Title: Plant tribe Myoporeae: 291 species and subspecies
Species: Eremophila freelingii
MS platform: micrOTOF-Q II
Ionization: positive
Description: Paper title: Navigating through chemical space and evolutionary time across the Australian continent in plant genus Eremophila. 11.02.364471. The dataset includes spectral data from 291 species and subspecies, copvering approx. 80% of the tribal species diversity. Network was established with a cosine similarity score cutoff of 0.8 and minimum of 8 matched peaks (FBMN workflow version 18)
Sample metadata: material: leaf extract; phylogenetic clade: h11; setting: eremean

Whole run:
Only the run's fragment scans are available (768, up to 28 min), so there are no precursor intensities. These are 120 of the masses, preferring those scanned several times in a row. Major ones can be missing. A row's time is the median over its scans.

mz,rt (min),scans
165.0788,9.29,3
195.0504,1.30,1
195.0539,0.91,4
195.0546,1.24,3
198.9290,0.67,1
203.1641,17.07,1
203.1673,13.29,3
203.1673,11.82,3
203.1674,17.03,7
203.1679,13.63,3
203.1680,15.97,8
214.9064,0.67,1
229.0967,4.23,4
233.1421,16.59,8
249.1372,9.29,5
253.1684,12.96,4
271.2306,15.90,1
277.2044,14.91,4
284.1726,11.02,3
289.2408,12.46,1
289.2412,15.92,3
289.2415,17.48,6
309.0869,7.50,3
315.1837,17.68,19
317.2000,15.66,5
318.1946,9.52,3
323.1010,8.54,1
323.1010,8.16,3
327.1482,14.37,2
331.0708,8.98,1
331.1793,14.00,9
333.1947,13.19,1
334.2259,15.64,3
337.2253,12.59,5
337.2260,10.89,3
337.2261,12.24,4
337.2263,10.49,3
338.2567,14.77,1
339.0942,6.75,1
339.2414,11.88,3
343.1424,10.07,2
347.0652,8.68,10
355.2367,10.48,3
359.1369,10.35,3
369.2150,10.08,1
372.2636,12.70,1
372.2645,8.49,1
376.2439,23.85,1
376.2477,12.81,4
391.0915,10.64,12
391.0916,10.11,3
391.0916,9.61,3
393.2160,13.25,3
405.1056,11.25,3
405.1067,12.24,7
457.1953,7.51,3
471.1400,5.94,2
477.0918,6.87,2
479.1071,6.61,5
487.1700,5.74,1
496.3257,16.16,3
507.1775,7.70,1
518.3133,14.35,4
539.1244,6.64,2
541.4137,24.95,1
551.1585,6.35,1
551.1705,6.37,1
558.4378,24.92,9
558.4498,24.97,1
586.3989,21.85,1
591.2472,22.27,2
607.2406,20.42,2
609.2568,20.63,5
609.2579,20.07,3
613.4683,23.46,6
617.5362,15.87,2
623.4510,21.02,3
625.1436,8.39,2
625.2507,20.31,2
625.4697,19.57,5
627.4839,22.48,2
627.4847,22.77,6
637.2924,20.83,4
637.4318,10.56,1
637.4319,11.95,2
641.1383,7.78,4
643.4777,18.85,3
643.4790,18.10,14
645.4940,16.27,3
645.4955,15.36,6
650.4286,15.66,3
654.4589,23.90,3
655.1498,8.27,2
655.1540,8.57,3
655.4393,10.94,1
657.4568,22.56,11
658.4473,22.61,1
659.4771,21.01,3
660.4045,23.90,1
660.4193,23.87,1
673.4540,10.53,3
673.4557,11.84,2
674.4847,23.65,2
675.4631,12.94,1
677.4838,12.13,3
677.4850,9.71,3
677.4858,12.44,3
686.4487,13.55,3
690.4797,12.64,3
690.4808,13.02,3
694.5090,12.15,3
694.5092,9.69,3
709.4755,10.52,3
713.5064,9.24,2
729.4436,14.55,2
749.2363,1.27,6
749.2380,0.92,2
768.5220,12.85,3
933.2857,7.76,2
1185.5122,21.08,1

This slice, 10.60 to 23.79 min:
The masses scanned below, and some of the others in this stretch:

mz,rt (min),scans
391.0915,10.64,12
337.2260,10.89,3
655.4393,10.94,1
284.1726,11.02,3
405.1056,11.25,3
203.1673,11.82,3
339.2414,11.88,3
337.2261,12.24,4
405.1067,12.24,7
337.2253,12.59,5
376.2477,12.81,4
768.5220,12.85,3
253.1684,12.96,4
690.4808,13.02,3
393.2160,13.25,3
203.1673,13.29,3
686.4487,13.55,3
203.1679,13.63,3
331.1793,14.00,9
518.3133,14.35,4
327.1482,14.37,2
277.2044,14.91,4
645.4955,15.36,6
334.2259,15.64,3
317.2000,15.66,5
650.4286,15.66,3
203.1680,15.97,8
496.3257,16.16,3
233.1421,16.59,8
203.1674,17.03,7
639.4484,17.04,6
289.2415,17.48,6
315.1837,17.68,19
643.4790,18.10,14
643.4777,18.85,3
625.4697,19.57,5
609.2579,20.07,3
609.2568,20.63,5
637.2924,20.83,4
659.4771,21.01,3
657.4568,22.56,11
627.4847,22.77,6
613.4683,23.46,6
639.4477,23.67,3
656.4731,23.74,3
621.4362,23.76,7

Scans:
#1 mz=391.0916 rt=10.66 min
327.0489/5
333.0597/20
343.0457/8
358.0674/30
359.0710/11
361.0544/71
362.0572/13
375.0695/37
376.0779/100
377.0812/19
Likely metal adduct ion.

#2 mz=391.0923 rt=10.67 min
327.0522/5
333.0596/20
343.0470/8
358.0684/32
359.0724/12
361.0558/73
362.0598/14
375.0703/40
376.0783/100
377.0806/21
Likely metal adduct ion.

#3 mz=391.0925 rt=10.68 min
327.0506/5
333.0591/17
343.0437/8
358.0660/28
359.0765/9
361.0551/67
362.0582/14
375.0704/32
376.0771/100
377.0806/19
Likely metal adduct ion.

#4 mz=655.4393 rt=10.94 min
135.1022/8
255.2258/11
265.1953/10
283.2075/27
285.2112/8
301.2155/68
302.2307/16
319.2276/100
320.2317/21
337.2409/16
Tentative composition C36H63O10+.
Fragment ions:
  m/z 135.1022 C6H15O3+
  m/z 265.1953 C20H25+
  m/z 283.2075 C20H27O+
  m/z 301.2155 C20H29O2+
  m/z 319.2276 C20H31O3+
  m/z 337.2409 C20H33O4+

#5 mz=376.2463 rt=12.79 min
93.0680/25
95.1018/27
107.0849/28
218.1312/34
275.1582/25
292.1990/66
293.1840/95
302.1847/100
Tentative composition C22H34NO4+. This scan alone may not settle the call.

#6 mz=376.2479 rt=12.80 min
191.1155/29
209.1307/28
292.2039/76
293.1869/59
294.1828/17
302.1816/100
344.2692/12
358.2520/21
Tentative composition C22H34NO4+. This scan alone may not settle the call.
Fragment ions:
  m/z 292.2039 C21H26N+
  m/z 293.1869 C21H25O+
  m/z 294.1828 C20H24NO+

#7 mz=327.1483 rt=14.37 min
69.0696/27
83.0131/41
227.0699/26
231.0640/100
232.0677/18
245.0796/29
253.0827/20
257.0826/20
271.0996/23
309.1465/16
Likely metal adduct ion.

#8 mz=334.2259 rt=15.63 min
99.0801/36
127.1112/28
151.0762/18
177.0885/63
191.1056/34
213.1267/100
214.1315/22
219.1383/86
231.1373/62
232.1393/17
Likely calcium adduct ion: CaC15H36NO4+.

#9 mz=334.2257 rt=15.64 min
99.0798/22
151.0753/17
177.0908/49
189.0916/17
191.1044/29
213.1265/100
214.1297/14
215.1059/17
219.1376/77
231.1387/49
Likely calcium adduct ion: CaC15H36NO4+.

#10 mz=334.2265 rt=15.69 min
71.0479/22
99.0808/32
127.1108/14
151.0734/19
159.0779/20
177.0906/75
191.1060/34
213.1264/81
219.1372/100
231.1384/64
Likely calcium adduct ion: CaC15H36NO4+.

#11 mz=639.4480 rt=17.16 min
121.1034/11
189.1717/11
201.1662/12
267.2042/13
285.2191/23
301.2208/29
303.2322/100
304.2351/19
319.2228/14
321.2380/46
Tentative composition C36H63O9+. This scan alone may not settle the call. Much of the strong signal is not assigned to this ion.

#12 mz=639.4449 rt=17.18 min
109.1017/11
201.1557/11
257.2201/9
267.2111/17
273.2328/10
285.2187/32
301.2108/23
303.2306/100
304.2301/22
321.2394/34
Tentative composition C36H63O9+.
Fragment ions:
  m/z 109.1017 C8H13+
  m/z 267.2111 C20H27+
  m/z 285.2187 C20H29O+
  m/z 303.2306 C20H31O2+
  m/z 321.2394 C20H33O3+

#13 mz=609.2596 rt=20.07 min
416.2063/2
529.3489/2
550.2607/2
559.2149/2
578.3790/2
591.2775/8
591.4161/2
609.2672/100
Tentative composition C32H42NaO10+. This scan alone may not settle the call.

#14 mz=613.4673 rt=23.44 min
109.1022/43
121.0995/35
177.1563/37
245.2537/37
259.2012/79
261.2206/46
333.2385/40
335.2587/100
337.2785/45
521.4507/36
Tentative composition C35H65O8+. This scan alone may not settle the call.

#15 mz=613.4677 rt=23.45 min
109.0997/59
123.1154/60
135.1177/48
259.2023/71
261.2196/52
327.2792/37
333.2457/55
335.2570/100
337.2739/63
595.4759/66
Tentative composition C35H65O8+. This scan alone may not settle the call.
Fragment ions:
  m/z 109.0997 C8H13+
  m/z 123.1154 C9H15+
  m/z 135.1177 C10H15+
  m/z 259.2023 C18H27O+
  m/z 261.2196 C18H29O+
  m/z 333.2457 C21H33O3+
  m/z 335.2570 C21H35O3+
  m/z 337.2739 C21H37O3+
Structure candidates for C35H64O8 [M+H]+, most likely first:
  Annomuricin B, CCCCCCCCCCCCC(O)C1CCC(C(O)CCCC(O)C(O)CCCCCC(O)CC2=CC(C)OC2=O)O1, p=24%
  CCCCCCCCCCCCC(O)C1CCC(C(O)CCCCC(O)CCCCCC(O)CC2=CC(C)(O)OC2=O)O1, p=12%
  CCCCCCCCC(O)C(O)CCC(O)C1CCC(C(O)CCCCCCCCCCC(O)CC2=CC(C)OC2=O)O1, p=3%
  none of these, p=61%

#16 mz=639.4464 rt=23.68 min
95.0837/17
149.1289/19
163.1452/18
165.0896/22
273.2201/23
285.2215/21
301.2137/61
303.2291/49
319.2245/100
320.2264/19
Tentative composition C36H63O9+.
Fragment ions:
  m/z 95.0837 C7H11+
  m/z 165.0896 C10H13O2+
  m/z 273.2201 C19H29O+
  m/z 285.2215 C20H29O+
  m/z 301.2137 C20H29O2+
  m/z 303.2291 C20H31O2+
  m/z 319.2245 C20H31O3+

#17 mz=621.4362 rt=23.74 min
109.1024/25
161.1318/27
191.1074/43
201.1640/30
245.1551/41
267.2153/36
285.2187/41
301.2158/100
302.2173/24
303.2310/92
Tentative composition C36H61O8+.
Fragment ions:
  m/z 109.1024 C8H13+
  m/z 161.1318 C12H17+
  m/z 191.1074 C12H15O2+
  m/z 201.1640 C15H21+
  m/z 245.1551 C16H21O2+
  m/z 285.2187 C20H29O+
  m/z 301.2158 C20H29O2+
  m/z 303.2310 C20H31O2+

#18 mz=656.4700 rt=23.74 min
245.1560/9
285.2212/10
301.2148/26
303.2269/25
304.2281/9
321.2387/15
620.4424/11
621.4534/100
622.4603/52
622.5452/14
Tentative composition C36H66NO9+. Another ion of the same compound would help confirm this.
Fragment ions:
  m/z 245.1560 C16H21O2+
  m/z 285.2212 C20H29O+
  m/z 301.2148 C20H29O2+
  m/z 321.2387 C20H33O3+

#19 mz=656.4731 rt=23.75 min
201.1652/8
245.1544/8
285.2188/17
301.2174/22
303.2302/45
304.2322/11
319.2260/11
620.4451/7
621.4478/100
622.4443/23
Tentative composition C36H66NO9+. Another ion of the same compound would help confirm this.
Fragment ions:
  m/z 201.1652 C15H21+
  m/z 245.1544 C16H21O2+
  m/z 285.2188 C20H29O+
  m/z 301.2174 C20H29O2+
  m/z 303.2302 C20H31O2+
  m/z 319.2260 C20H31O3+
  m/z 620.4451 C36H62NO7+ (2 H2O lost)

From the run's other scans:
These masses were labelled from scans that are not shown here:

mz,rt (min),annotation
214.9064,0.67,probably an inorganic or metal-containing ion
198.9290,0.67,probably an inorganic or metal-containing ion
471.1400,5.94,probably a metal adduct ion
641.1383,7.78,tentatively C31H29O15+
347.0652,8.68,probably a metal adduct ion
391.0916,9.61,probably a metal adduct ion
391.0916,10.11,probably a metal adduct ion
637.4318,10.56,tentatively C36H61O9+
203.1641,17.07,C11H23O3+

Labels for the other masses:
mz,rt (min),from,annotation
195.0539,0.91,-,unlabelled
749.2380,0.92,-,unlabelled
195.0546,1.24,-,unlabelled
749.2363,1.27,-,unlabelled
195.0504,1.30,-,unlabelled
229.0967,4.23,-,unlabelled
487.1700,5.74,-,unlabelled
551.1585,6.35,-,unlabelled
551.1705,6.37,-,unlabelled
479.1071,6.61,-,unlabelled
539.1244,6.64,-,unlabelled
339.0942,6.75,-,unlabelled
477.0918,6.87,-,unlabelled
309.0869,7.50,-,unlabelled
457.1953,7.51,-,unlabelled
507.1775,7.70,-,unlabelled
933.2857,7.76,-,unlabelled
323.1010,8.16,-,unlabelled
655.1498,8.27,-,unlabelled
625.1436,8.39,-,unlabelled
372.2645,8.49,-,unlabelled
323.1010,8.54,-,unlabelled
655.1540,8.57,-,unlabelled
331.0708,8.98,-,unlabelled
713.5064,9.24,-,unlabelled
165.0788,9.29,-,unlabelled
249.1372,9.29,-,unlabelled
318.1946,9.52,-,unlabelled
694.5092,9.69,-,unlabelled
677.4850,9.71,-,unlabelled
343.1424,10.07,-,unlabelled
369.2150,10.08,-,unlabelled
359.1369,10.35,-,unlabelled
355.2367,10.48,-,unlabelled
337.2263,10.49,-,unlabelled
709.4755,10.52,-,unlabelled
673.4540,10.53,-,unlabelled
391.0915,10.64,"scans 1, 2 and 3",probably a metal adduct ion
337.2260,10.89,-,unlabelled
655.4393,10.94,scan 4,tentatively C36H63O10+
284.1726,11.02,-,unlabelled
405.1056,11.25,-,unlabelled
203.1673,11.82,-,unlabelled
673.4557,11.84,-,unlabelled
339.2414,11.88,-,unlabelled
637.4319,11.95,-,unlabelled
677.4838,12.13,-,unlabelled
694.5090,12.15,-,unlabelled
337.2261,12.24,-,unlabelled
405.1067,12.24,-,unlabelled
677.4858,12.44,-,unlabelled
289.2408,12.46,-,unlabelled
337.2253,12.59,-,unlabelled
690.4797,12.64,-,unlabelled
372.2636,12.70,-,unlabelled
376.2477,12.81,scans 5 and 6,tentatively C22H34NO4+
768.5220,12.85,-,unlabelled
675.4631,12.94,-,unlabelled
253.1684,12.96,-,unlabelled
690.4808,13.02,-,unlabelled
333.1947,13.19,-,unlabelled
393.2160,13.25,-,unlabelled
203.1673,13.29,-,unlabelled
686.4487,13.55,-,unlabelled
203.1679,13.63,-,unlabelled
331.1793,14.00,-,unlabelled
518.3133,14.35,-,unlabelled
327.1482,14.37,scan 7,probably a metal adduct ion
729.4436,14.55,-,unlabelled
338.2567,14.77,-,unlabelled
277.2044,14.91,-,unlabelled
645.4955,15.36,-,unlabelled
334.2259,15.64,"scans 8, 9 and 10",probably a calcium adduct ion
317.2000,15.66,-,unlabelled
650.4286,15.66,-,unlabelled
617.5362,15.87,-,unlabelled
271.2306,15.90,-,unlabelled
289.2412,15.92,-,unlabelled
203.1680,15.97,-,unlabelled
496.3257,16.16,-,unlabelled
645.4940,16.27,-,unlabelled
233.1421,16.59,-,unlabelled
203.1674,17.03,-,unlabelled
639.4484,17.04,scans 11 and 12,tentatively C36H63O9+ (the spectrum may be mixed)
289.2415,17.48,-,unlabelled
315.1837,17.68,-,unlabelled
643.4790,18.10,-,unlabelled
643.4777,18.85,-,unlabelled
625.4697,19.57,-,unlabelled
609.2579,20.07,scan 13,tentatively C32H42NaO10+
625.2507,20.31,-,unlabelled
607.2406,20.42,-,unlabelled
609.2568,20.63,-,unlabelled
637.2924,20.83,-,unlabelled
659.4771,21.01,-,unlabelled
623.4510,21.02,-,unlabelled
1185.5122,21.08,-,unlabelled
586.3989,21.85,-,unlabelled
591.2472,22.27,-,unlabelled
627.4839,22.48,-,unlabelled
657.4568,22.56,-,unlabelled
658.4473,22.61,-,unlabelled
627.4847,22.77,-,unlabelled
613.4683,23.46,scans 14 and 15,tentatively C35H65O8+
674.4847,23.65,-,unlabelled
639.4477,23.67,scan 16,tentatively C36H63O9+
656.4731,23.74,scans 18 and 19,tentatively C36H66NO9+
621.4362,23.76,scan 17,tentatively C36H61O8+
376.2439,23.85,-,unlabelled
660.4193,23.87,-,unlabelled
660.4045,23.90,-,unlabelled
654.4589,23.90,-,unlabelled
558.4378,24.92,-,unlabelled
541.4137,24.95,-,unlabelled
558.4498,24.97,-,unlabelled